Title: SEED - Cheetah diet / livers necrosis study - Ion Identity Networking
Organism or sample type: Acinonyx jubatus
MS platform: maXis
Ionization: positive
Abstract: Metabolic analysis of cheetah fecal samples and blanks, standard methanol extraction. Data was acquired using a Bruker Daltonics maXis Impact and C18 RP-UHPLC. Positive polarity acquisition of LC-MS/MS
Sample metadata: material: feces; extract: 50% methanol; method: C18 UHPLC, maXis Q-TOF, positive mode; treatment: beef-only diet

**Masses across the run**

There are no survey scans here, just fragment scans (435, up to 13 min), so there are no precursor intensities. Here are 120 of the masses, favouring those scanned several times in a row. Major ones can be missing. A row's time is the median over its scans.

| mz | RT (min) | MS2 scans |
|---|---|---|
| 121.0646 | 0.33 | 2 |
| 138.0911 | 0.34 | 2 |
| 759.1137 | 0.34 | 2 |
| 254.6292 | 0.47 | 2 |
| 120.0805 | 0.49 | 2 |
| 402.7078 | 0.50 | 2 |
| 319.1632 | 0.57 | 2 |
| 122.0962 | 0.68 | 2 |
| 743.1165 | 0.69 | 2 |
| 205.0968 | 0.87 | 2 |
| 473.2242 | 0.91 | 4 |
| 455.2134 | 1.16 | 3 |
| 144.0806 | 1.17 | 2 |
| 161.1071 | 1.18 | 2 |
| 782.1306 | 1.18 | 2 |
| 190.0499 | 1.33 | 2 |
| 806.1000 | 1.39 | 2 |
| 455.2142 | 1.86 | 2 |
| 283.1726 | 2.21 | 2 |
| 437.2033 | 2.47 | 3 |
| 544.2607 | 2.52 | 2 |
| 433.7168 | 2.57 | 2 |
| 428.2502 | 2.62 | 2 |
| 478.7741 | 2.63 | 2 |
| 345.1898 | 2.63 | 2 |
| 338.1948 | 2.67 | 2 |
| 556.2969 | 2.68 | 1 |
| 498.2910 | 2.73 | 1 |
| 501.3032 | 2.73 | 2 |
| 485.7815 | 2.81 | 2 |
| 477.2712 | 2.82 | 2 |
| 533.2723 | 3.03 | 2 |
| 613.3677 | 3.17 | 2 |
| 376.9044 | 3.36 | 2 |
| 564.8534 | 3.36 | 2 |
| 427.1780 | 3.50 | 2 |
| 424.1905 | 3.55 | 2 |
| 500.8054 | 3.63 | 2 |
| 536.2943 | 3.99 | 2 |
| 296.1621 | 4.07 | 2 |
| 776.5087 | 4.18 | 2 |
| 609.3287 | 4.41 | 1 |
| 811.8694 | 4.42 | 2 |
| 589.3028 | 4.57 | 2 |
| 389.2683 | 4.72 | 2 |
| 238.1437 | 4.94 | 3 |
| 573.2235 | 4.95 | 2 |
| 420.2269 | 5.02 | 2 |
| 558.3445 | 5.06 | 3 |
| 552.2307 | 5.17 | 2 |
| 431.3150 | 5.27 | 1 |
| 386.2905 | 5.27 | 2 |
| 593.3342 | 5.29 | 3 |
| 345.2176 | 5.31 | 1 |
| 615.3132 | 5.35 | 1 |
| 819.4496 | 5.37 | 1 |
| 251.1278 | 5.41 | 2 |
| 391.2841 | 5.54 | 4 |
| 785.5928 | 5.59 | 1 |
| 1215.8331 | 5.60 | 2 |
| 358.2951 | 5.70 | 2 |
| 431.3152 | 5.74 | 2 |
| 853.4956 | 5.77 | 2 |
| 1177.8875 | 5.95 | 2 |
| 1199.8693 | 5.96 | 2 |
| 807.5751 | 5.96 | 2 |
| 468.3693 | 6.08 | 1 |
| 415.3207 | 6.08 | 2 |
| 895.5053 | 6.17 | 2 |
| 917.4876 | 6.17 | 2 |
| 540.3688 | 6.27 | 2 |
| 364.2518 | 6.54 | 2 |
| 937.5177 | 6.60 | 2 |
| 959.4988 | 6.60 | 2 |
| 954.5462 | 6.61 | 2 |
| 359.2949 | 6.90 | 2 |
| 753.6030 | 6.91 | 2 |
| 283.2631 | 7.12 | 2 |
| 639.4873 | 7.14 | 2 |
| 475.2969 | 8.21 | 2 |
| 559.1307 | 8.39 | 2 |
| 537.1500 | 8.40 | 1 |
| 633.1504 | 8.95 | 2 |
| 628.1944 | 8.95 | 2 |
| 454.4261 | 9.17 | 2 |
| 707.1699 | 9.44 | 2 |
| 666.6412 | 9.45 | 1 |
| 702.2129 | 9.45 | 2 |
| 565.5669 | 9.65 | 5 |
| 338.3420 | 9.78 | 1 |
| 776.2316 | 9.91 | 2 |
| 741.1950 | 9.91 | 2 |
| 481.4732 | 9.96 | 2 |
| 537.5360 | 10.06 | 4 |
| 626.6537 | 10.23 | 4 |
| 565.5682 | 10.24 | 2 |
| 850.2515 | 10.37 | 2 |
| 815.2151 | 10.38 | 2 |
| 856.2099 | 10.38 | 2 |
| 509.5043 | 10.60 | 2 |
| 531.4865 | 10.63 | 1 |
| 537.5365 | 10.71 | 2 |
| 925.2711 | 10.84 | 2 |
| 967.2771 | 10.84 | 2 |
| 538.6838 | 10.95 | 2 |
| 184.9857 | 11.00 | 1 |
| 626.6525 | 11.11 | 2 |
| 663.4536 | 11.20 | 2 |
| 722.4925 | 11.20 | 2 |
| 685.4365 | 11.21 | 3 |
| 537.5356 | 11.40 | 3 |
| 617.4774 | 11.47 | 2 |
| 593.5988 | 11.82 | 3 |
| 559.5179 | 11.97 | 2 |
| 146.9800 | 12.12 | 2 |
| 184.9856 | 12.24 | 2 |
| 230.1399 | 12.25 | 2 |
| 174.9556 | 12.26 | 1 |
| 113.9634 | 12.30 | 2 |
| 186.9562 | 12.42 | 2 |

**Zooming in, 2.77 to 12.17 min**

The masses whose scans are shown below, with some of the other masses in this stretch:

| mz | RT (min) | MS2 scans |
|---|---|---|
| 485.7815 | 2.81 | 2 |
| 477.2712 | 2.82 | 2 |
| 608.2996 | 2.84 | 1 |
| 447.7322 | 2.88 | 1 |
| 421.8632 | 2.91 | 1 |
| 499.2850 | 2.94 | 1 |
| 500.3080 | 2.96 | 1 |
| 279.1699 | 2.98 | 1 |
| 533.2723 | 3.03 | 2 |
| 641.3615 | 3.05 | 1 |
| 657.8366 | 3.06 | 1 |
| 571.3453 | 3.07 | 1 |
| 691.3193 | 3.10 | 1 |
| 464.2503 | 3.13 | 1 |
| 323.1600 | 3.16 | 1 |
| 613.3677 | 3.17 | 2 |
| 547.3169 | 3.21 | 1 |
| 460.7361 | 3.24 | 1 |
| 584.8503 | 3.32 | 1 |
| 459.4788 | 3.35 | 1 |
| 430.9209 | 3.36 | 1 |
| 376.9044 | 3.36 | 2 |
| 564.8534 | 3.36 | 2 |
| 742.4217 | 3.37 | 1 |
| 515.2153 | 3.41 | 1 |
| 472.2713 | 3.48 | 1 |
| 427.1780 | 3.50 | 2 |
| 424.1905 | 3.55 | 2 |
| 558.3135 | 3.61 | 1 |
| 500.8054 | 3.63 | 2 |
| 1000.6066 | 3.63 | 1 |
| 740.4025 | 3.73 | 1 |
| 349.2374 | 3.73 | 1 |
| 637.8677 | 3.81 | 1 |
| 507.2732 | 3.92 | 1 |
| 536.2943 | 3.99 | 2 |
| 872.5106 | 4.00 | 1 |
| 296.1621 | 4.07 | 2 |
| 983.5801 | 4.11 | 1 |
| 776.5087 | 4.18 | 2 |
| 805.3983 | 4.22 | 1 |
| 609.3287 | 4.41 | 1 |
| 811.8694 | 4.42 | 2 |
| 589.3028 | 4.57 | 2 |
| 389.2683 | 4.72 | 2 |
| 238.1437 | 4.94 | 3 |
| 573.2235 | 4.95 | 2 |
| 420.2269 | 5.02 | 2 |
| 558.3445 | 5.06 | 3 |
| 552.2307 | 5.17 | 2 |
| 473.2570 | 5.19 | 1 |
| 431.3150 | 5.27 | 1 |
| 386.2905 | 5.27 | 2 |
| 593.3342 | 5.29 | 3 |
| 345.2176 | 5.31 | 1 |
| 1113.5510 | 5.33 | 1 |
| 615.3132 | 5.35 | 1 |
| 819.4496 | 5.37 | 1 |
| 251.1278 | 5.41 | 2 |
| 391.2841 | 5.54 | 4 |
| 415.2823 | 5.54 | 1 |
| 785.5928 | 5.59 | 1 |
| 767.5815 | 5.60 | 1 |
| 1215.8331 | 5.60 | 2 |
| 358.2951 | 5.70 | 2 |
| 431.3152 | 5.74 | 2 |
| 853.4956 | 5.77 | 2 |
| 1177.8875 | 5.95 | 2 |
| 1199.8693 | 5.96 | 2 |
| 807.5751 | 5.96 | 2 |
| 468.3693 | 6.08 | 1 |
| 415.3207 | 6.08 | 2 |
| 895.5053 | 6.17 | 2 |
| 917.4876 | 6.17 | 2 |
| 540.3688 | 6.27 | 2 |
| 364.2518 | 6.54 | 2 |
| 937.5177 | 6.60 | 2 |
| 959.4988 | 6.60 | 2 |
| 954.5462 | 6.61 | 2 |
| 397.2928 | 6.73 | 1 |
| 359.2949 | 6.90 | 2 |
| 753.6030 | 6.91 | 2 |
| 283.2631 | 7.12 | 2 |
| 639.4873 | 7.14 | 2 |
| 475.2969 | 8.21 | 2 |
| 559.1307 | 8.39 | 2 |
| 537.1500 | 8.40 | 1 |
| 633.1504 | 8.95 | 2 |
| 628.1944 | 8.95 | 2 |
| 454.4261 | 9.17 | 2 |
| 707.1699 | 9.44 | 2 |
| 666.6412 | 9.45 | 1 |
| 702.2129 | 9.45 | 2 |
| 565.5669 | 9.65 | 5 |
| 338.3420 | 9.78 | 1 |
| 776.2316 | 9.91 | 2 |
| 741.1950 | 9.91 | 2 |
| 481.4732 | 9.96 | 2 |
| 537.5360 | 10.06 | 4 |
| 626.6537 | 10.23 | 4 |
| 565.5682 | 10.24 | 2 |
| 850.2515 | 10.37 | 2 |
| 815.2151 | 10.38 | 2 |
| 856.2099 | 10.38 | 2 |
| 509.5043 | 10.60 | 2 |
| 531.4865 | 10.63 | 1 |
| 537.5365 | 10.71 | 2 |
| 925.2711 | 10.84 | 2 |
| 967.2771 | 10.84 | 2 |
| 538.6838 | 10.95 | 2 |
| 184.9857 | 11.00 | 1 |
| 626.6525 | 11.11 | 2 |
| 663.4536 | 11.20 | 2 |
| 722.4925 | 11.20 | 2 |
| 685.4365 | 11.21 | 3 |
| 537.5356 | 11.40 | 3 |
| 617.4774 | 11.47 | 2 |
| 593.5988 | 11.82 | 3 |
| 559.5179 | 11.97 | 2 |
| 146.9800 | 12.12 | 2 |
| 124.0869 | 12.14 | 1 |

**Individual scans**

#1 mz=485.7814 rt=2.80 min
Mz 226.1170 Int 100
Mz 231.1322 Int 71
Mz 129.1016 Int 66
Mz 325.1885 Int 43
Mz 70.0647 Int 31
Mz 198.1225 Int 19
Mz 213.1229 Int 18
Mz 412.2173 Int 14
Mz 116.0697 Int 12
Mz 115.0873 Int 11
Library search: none. Formula: undetermined. Small ions: 116.0697 C5H10NO2+, 70.0647 C4H8N+.

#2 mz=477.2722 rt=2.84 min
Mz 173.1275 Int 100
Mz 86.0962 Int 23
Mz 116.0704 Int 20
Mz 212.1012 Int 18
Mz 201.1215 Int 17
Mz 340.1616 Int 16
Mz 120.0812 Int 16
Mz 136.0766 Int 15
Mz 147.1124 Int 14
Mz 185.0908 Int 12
Likely formula C24H36N4O6 ([M+H]+, ion C24H37N4O6+). A better scan would help confirm this. Confidence 0.89.
Candidates for C24H36N4O6 [M+H]+, with the chance of each: CC(C)C(N)C(=O)NC(C(=O)NC(Cc1ccc(O)cc1)C(=O)N1CCCC1C(=O)O)C(C)C (in silico), p=0.17; something else, p=0.83

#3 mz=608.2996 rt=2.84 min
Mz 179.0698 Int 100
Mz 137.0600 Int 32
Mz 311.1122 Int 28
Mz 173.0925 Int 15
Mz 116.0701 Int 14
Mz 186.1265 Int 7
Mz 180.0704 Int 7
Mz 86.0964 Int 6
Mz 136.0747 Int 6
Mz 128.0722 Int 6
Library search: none. Formula: undetermined. Small ions: 137.0600 C8H9O2+, 116.0701 C5H10NO2+, 86.0964 C5H12N+.

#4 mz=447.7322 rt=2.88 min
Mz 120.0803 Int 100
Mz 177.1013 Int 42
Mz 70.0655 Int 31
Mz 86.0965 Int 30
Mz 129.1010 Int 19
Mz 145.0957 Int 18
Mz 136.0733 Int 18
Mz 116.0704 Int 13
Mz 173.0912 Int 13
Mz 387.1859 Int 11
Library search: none. Formula: undetermined. Small ions: 173.0912 C7H13N2O3+, 120.0803 C8H10N+, 116.0704 C5H10NO2+, 86.0965 C5H12N+, 70.0655 C4H8N+.

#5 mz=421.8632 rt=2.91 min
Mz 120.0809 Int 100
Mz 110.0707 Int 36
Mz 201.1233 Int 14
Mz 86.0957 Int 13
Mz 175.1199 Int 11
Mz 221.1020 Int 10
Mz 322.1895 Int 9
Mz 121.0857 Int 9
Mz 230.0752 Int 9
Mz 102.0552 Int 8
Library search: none. Formula: undetermined. Small ions: 120.0809 C8H10N+, 110.0707 C5H8N3+, 102.0552 C4H8NO2+, 86.0957 C5H12N+.

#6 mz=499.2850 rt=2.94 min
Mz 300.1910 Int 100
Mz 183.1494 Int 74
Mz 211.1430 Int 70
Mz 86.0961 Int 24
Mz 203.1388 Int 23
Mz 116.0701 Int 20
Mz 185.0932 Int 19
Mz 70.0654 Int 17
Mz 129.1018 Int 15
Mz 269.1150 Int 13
Ion formula probably C22H39N6O7+. A better scan would help confirm this. Confidence 0.69.

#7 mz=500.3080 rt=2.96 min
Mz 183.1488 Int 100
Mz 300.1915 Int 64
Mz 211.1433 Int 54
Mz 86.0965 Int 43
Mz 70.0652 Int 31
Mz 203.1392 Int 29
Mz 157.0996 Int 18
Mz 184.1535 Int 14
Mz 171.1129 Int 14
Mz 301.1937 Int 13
Peaks explained: 300.1915 C14H26N3O4+, 211.1433 C11H19N2O2+, 203.1392 C9H19N2O3+, 183.1488 C10H19N2O+, 86.0965 C5H12N+, 70.0652 C4H8N+. Ion formula probably C23H42N5O7+. Confidence 0.84.
Candidates for C23H41N5O7 [M+H]+, with the chance of each: CCC(C)C(NC(=O)C(CO)NC(=O)C(NC(=O)C1CCCN1)C(C)CC)C(=O)NC(C)C(=O)O (in silico), p=0.04; CC(C)CC(N)C(=O)NC(CO)C(=O)N1CCCC1C(=O)NC(CC(C)C)C(=O)NC(C)C(=O)O (in silico), p=0.04; CCC(C)C(N)C(=O)NC(CO)C(=O)N1CCCC1C(=O)NC(CC(C)C)C(=O)NC(C)C(=O)O (in silico), p=0.03; CC(C)CC(NC(=O)C1CCCN1)C(=O)NC(C(=O)NC(C(=O)NC(C)C(=O)O)C(C)C)C(C)O (in silico), p=0.03; something else, p=0.86

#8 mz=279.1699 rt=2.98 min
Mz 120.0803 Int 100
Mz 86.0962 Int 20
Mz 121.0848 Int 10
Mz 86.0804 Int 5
Fragments: 120.0803 C8H10N+, 86.0962 C5H12N+. [M+H]+ of C15H22N2O3; a weak lead is H-Phe-Leu-OH, CC(C)CC(NC(=O)C(N)Cc1ccccc1)C(=O)O or something close to it. Confidence 0.55. Class: Carboxylic acids and derivatives.

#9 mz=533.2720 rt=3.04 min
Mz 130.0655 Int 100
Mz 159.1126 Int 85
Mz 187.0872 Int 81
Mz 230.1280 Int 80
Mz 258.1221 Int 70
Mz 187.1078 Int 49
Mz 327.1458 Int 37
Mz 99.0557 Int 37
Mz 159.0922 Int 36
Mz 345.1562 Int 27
Fragment formulas: 187.0872 C11H11N2O+, 159.1126 C7H15N2O2+, 130.0655 C9H8N+. Likely formula C25H36N6O7 ([M+H]+, ion C25H37N6O7+). Confidence 0.95. Class: Polypeptides.
Candidates for C25H36N6O7 [M+H]+, with the chance of each: CC(N)C(=O)NC(Cc1c[nH]c2ccccc12)C(=O)NC(CO)C(=O)NC(C(=O)NC(C)C(=O)O)C(C)C (in silico), p=0.20; something else, p=0.80

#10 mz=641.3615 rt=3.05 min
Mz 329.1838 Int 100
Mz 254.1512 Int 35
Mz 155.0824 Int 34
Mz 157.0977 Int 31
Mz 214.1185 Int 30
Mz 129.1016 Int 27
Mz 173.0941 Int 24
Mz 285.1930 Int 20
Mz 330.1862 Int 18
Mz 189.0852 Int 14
Assigned product ions: 329.1838 C15H21N8O+, 157.0977 C7H13N2O2+. [M+H]+ of C28H48N8O9; a weak lead is CC(C)C(NC(=O)CN)C(=O)NCC(=O)NC(C(=O)N1CCCC1C(=O)NCC(=O)NC(C(=O)NCC(=O)O)C(C)C)C(C)C or something close to it. Confidence 0.57. Class: Polypeptides.

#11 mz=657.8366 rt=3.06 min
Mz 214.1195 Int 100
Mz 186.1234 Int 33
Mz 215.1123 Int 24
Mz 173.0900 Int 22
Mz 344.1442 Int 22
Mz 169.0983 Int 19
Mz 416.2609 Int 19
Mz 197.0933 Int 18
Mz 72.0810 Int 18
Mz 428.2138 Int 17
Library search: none. Formula: undetermined. Small ions: 72.0810 C4H10N+.

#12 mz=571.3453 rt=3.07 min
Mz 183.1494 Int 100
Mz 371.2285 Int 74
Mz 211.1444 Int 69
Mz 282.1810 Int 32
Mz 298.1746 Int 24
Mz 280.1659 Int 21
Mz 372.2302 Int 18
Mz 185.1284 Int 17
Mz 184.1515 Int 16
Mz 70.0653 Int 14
Assigned ions: 371.2285 C17H31N4O5+, 211.1444 C11H19N2O2+, 183.1494 C10H19N2O+. Likely formula C26H46N6O8 ([M+H]+, ion C26H47N6O8+). Confidence 0.96. Class: Polypeptides.

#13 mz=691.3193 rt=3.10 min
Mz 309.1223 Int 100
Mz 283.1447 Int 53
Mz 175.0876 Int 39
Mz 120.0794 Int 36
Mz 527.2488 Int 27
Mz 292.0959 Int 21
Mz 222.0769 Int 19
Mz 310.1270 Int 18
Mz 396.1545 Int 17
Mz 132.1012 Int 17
Peaks explained: 396.1545 C21H22N3O5+, 309.1223 C18H17N2O3+, 292.0959 C18H14NO3+, 283.1447 C17H19N2O2+. Ion formula probably C33H47N4O12+. Confidence 0.71.

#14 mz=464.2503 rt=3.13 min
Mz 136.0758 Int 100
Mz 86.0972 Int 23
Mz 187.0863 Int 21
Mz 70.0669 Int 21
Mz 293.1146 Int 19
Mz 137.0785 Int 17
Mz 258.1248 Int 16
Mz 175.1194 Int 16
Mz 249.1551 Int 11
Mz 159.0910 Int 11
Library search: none. Formula: undetermined. Small ions: 159.0910 C10H11N2+, 136.0758 C8H10NO+.

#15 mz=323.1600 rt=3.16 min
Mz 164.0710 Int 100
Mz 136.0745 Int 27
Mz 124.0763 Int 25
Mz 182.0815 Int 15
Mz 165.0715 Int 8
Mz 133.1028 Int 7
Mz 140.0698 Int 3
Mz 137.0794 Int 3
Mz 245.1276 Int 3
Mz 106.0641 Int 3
Composition C16H23N2O5+; not identified further. A better scan would help confirm this. Confidence 0.96.

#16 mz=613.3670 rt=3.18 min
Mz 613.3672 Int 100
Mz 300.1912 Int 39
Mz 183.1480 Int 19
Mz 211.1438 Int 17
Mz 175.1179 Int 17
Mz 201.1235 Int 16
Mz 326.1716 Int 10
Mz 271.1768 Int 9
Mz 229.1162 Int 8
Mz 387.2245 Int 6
Likely formula C27H48N8O8 ([M+H]+, ion C27H49N8O8+). A better scan would help confirm this. Confidence 0.85.

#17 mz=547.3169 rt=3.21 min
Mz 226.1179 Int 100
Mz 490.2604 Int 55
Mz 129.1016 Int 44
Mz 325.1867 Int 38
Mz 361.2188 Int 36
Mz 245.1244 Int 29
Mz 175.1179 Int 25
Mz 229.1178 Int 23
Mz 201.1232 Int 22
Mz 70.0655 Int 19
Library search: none. Formula: undetermined. Small ions: 70.0655 C4H8N+.

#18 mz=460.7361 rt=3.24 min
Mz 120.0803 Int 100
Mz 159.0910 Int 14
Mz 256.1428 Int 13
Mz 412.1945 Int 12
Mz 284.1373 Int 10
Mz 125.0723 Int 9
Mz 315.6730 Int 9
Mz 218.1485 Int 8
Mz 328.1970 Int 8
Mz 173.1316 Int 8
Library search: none. Formula: undetermined. Small ions: 173.1316 C13H17+, 159.0910 C10H11N2+, 120.0803 C8H10N+.

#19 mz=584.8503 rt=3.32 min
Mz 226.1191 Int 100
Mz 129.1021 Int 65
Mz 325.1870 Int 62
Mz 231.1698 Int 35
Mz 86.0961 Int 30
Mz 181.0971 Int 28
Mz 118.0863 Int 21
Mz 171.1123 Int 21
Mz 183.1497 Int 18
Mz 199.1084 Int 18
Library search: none. Formula: undetermined. Small ions: 129.1021 C6H13N2O+, 118.0863 C5H12NO2+, 86.0961 C5H12N+.

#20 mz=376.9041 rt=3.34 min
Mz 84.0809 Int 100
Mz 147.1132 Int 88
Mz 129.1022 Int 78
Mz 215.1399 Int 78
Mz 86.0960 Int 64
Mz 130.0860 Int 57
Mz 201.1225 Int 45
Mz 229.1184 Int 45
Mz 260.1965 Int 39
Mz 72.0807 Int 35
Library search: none. Formula: undetermined. Small ions: 130.0860 C6H12NO2+, 129.1022 C6H13N2O+, 86.0960 C5H12N+, 84.0809 C5H10N+, 72.0807 C4H10N+.

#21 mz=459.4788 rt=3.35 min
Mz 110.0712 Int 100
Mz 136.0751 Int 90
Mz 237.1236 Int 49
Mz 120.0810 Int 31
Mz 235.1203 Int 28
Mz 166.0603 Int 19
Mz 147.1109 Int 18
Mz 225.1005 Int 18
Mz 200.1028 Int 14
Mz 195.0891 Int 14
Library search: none. Formula: undetermined. Small ions: 120.0810 C8H10N+, 110.0712 C5H8N3+.

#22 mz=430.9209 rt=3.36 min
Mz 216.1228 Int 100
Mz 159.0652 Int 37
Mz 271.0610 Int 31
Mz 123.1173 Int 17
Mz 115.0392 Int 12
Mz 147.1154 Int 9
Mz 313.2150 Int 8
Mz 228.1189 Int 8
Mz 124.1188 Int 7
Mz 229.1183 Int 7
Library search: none. Formula: undetermined. Small ions: 123.1173 C9H15+, 115.0392 C5H7O3+.

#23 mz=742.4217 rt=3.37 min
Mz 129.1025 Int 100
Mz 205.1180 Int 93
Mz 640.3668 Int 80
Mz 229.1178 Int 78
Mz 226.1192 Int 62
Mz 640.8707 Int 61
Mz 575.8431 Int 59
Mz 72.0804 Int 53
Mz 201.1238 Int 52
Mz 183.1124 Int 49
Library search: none. Formula: undetermined. Small ions: 129.1025 C6H13N2O+, 72.0804 C4H10N+.

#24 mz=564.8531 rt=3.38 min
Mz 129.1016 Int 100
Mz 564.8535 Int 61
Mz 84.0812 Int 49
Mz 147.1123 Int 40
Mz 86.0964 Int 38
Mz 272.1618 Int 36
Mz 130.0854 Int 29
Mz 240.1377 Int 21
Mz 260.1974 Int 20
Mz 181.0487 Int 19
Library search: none. Formula: undetermined. Small ions: 147.1123 C6H15N2O2+, 86.0964 C5H12N+, 84.0812 C5H10N+.

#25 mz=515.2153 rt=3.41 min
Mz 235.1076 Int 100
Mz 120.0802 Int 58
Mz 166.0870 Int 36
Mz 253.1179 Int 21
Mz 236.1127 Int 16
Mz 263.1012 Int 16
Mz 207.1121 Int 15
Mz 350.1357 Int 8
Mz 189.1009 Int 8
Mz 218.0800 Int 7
Assigned product ions: 263.1012 C13H15N2O4+, 253.1179 C12H17N2O4+, 235.1076 C12H15N2O3+, 218.0800 C12H12NO3+, 207.1121 C11H15N2O2+, 120.0802 C8H10N+. Likely formula C25H30N4O8 ([M+H]+, ion C25H31N4O8+). Confidence 0.99. Class: Polypeptides.
Candidates for C25H30N4O8 [M+H]+, with the chance of each: NC(CC(=O)O)C(=O)NC(Cc1ccccc1)C(=O)NC(CO)C(=O)NC(Cc1ccccc1)C(=O)O (in silico), p=0.17; NC(Cc1ccccc1)C(=O)NC(CC(=O)O)C(=O)NC(CO)C(=O)NC(Cc1ccccc1)C(=O)O (in silico), p=0.05; something else, p=0.78

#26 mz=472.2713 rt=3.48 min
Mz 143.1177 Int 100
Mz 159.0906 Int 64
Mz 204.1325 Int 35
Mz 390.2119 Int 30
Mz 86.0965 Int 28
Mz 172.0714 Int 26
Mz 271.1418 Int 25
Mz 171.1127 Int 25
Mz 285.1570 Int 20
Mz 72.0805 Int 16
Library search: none. Formula: undetermined. Small ions: 172.0714 C6H10N3O3+, 171.1127 C8H15N2O2+, 143.1177 C7H15N2O+, 86.0965 C5H12N+, 72.0805 C4H10N+.

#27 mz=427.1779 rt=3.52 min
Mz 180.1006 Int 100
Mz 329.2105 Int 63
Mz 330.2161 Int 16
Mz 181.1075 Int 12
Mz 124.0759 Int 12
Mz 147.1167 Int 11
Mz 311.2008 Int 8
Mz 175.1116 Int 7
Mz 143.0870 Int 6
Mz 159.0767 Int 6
Composition C21H31O7S+; not identified further. A better scan would help confirm this.

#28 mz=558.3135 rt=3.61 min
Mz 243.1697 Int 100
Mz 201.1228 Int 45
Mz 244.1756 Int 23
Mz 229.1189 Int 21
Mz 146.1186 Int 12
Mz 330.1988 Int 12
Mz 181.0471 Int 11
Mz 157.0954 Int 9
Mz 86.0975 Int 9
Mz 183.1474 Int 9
Peaks explained: 243.1697 C12H23N2O3+, 229.1189 C10H17N2O4+, 201.1228 C9H17N2O3+. Ion formula probably C25H44N5O9+. Confidence 0.56.
Candidates for C25H43N5O9 [M+H]+, with the chance of each: CCC(C)C(NC(=O)C1CCCN1C(=O)C(N)CCCCNC(=O)CCC(=O)O)C(=O)NC(C(=O)O)C(C)O (in silico), p=0.06; CCC(C)C(NC(=O)C(CC(=O)O)NC(=O)C(CC(C)C)NC(=O)C1CCCN1C(=O)C(N)C(C)O)C(=O)O, p=0.05; something else, p=0.89

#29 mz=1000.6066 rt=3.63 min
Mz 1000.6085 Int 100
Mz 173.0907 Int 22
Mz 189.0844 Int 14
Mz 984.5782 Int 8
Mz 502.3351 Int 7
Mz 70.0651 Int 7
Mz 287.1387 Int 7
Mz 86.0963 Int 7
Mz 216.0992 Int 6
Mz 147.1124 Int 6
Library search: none. Formula: undetermined. Small ions: 147.1124 C6H15N2O2+, 86.0963 C5H12N+, 70.0651 C4H8N+.

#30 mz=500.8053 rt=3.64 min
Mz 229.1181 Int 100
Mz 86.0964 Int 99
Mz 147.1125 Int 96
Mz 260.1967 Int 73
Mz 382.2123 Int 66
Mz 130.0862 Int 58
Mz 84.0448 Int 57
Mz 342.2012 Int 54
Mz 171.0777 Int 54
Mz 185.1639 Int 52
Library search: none. Formula: undetermined. Small ions: 147.1125 C6H15N2O2+, 130.0862 C6H12NO2+, 86.0964 C5H12N+, 84.0448 C4H6NO+.

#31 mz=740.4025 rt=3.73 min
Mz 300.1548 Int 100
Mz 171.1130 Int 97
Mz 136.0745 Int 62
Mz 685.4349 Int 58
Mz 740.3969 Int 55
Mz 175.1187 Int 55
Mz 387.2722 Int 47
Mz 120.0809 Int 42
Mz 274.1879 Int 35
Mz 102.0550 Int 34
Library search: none. Formula: undetermined. Small ions: 120.0809 C8H10N+, 102.0550 C4H8NO2+.

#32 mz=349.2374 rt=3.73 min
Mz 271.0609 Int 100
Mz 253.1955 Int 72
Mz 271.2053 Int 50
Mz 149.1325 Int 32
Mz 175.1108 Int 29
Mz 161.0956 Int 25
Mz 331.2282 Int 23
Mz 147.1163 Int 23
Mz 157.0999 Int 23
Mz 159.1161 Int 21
Likely formula C21H32O4 ([M+H]+, ion C21H33O4+). Confidence 0.80. Class: Steroids and steroid derivatives. A better scan would help confirm this.

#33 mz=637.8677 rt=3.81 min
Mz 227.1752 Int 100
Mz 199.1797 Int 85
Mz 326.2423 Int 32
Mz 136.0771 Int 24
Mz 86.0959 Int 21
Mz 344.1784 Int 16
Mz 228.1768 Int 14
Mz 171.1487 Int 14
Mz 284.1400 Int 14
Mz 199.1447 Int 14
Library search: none. Formula: undetermined. Small ions: 86.0959 C5H12N+.

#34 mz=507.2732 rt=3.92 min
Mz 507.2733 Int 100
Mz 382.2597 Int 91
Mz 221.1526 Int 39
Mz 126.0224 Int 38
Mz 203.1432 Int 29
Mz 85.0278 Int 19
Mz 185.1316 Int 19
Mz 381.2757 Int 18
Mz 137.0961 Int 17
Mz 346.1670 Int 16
Fragment formulas: 382.2597 C21H36NO5+, 221.1526 C14H21O2+. Ion formula probably C23H43N2O8S+. Confidence 0.51.

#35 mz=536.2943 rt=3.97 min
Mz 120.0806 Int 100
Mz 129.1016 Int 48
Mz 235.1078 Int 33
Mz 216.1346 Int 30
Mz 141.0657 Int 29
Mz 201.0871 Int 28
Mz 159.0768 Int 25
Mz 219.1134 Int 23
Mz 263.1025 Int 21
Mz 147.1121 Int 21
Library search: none. Formula: undetermined. Small ions: 147.1121 C6H15N2O2+, 141.0657 C6H9N2O2+, 120.0806 C8H10N+.

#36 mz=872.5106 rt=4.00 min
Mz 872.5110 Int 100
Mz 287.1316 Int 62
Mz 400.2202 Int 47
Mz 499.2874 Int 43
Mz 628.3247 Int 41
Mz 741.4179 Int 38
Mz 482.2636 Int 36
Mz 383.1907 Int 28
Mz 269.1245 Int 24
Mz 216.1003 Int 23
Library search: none. Formula: undetermined.

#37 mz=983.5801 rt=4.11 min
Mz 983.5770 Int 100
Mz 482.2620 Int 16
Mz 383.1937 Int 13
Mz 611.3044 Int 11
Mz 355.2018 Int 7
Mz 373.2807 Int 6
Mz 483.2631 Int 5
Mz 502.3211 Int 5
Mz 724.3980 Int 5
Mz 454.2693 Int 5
Ion formula probably C48H80N8NaO12+. This ion alone may not settle the call. Confidence 0.57.

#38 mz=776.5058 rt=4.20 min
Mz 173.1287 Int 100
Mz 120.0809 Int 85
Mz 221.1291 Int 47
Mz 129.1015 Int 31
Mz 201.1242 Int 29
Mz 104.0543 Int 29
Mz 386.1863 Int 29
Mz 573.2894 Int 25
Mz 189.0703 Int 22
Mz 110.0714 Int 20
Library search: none. Formula: undetermined. Small ions: 120.0809 C8H10N+.

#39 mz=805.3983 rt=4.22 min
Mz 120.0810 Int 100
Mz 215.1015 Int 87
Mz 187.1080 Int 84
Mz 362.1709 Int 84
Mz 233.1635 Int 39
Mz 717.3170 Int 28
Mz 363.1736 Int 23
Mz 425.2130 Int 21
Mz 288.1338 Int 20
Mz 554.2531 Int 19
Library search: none. Formula: undetermined. Small ions: 120.0810 C8H10N+.

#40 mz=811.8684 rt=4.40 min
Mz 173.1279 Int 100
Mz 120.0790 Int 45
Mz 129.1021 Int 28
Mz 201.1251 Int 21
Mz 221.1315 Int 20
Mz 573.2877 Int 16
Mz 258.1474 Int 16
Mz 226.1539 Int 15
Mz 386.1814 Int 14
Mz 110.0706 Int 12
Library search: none. Formula: undetermined. Small ions: 129.1021 C6H13N2O+, 110.0706 C5H8N3+.

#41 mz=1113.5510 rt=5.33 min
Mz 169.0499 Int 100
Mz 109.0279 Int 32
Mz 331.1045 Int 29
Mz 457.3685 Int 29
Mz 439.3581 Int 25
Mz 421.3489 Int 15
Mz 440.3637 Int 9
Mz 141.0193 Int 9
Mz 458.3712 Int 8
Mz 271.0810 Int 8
Ion formula probably C53H86NaO23+. This ion alone may not settle the call. Confidence 0.83.

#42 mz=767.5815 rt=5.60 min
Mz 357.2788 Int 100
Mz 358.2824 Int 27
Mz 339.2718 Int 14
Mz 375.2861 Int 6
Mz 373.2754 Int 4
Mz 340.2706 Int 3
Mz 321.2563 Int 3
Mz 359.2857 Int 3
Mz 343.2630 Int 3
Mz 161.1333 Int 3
Composition C48H79O7+; not identified further. This ion alone may not settle the call. Confidence 0.93.

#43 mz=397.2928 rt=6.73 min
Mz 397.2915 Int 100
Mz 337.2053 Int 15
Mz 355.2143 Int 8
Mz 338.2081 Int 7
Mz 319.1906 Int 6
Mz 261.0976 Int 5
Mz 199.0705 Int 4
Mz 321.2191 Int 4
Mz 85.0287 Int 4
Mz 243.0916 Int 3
Composition C21H42NaO5+; not identified further. This ion alone may not settle the call.

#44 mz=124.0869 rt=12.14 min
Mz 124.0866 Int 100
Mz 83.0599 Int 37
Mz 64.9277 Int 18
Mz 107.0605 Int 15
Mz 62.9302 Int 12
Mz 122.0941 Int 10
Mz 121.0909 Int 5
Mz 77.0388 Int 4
Assigned ions: 107.0605 C6H7N2+, 83.0599 C4H7N2+. Composition C6H10N3+; not identified further. Confidence 1.00. Class: Diazines.

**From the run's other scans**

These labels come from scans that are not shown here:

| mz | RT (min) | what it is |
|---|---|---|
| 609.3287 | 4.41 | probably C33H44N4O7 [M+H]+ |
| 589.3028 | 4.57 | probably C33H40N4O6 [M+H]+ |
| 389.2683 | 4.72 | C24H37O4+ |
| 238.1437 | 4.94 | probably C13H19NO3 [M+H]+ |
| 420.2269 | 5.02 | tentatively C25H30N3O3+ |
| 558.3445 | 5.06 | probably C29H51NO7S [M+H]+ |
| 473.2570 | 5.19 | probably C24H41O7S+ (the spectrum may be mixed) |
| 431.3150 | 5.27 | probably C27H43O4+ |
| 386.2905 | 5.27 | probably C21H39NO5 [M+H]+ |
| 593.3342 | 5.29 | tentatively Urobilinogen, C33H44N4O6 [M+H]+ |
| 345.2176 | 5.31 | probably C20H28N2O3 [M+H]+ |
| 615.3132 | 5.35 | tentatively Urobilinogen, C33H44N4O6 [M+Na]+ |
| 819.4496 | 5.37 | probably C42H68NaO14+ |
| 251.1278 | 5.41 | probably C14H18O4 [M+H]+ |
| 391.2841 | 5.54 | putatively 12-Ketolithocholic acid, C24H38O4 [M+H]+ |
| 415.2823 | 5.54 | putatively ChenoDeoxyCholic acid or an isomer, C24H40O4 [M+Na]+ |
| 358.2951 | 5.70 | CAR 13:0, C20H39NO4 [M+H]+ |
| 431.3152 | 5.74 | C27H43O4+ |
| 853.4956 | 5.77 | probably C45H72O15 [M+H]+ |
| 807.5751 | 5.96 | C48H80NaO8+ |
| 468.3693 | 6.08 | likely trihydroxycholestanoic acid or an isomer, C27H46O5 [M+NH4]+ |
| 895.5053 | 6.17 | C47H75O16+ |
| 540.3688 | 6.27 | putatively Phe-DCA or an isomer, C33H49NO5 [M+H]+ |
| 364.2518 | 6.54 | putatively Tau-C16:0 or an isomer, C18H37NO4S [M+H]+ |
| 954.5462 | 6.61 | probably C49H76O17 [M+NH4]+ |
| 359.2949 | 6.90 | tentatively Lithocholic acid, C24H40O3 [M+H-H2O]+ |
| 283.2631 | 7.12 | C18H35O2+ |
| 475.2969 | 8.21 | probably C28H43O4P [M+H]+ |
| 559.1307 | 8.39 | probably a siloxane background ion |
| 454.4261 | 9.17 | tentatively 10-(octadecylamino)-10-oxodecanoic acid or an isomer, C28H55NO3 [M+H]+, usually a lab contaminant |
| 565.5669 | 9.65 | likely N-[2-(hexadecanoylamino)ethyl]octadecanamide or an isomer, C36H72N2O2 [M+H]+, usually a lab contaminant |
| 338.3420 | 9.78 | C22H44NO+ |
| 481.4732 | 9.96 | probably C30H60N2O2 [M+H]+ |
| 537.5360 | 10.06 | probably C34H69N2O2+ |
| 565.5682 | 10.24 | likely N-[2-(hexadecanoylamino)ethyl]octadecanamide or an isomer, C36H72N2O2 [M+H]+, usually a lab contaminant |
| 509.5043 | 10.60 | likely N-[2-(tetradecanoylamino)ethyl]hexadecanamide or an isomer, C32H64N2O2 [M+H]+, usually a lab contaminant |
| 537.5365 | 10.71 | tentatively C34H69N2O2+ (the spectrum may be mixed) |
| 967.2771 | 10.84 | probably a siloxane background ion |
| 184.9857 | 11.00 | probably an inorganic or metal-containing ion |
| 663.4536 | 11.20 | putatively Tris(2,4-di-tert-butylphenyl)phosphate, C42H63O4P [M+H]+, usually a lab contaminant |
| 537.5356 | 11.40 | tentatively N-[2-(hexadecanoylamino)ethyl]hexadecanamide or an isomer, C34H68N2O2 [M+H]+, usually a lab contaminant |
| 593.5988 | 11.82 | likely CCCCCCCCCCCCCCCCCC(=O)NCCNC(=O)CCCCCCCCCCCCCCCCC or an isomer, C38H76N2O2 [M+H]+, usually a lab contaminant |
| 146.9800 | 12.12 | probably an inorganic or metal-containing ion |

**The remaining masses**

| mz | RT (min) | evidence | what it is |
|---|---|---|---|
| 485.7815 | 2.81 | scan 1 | unknown |
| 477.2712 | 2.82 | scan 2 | probably C24H36N4O6 [M+H]+ |
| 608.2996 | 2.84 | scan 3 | unknown |
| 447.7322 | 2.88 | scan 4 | unknown |
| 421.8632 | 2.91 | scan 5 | unknown |
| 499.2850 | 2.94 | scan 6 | tentatively C22H39N6O7+ |
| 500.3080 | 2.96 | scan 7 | tentatively C23H42N5O7+ |
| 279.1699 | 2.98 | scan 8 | tentatively H-Phe-Leu-OH or an isomer, C15H22N2O3 [M+H]+ |
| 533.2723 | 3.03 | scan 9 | probably C25H36N6O7 [M+H]+ |
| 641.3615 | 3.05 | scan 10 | tentatively CC(C)C(NC(=O)CN)C(=O)NCC(=O)NC(C(=O)N1CCCC1C(=O)NCC(=O)NC(C(=O)NCC(=O)O)C(C)C)C(C)C or an isomer, C28H48N8O9 [M+H]+ |
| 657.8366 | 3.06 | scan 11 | unknown |
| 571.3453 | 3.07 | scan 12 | probably C26H46N6O8 [M+H]+ |
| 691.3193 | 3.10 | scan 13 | tentatively C33H47N4O12+ |
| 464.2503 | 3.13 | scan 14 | unknown |
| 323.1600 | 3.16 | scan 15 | probably C16H23N2O5+ |
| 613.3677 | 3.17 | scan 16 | probably C27H48N8O8 [M+H]+ |
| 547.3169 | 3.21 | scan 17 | unknown |
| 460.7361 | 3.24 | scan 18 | unknown |
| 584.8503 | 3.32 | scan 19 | unknown |
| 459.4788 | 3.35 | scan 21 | unknown |
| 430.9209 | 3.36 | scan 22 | unknown |
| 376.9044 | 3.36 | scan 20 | unknown |
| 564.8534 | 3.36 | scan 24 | unknown |
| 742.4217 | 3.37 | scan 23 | unknown |
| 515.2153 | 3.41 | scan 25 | probably C25H30N4O8 [M+H]+ |
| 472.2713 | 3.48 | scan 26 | unknown |
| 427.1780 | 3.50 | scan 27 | probably C21H31O7S+ |
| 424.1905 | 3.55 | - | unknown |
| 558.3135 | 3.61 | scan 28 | tentatively C25H44N5O9+ |
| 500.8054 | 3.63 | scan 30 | unknown |
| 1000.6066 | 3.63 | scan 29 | unknown |
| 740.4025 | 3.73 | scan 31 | unknown |
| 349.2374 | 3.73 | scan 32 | probably C21H32O4 [M+H]+ |
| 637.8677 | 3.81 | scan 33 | unknown |
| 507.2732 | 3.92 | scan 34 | tentatively C23H43N2O8S+ |
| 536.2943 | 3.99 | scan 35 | unknown |
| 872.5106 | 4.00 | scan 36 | unknown |
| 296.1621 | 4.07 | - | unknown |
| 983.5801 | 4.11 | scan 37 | tentatively C48H80N8NaO12+ |
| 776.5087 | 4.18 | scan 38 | unknown |
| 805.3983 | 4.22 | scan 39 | unknown |
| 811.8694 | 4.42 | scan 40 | unknown |
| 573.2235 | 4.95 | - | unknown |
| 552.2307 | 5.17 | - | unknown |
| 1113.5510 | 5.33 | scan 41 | tentatively C53H86NaO23+ |
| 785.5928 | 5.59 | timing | probably [2M+H]+ of the molecule that gives 415.2823 (putatively ChenoDeoxyCholic acid or an isomer) |
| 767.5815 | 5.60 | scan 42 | probably C48H79O7+ |
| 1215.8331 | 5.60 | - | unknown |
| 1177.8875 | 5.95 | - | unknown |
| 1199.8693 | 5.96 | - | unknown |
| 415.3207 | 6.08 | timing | probably [M+H-2H2O]+ of the molecule that gives 468.3693 (likely trihydroxycholestanoic acid or an isomer) |
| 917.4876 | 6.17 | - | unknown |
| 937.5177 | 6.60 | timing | probably [M+H]+ of the molecule that gives 954.5462 (C49H76O17) |
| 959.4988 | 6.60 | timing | probably [M+Na]+ of the molecule that gives 954.5462 (C49H76O17) |
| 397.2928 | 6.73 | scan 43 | probably C21H42NaO5+ |
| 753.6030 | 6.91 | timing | probably [2M+H]+ of the molecule that gives 359.2949 (tentatively Lithocholic acid) |
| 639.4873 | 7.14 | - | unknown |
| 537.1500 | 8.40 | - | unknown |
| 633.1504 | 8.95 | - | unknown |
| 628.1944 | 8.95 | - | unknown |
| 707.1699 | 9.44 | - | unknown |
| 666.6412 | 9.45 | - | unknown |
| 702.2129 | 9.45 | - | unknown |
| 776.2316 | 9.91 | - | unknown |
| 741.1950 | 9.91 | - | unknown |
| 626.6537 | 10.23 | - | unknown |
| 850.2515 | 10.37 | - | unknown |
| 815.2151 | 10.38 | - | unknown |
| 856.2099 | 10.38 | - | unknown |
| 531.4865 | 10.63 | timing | probably [M+Na]+ of the molecule that gives 509.5043 (C32H64N2O2), usually a lab contaminant |
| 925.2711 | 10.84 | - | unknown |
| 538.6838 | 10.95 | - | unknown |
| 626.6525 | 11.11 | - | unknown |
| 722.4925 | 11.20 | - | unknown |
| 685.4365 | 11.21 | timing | probably [M+Na]+ of the molecule that gives 663.4536 (putatively Tris(2,4-di-tert-butylphenyl)phosphate), usually a lab contaminant |
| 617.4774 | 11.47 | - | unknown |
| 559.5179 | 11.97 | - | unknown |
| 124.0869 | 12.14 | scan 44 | C6H10N3+ |

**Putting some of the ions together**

- At 5.54 min, 2 masses probably come from one molecule, putatively ChenoDeoxyCholic acid or an isomer (C24H40O4): 415.2823 [M+Na]+ and 785.5928 [2M+H]+.
- At 6.08 min, 2 masses probably come from one molecule, likely trihydroxycholestanoic acid or an isomer (C27H46O5): 468.3693 [M+NH4]+ and 415.3207 [M+H-2H2O]+.
- At 6.61 min, 3 masses probably come from one molecule, C49H76O17: 954.5462 [M+NH4]+, 937.5177 [M+H]+ and 959.4988 [M+Na]+.
- At 6.90 min, 2 masses probably come from one molecule, tentatively Lithocholic acid (C24H40O3): 359.2949 [M+H-H2O]+ and 753.6030 [2M+H]+.
- At 10.60 min, 2 masses probably come from one molecule, likely N-[2-(tetradecanoylamino)ethyl]hexadecanamide or an isomer (C32H64N2O2), usually a lab contaminant: 509.5043 [M+H]+ and 531.4865 [M+Na]+.
- At 11.20 min, 2 masses probably come from one molecule, putatively Tris(2,4-di-tert-butylphenyl)phosphate (C42H63O4P), usually a lab contaminant: 663.4536 [M+H]+ and 685.4365 [M+Na]+.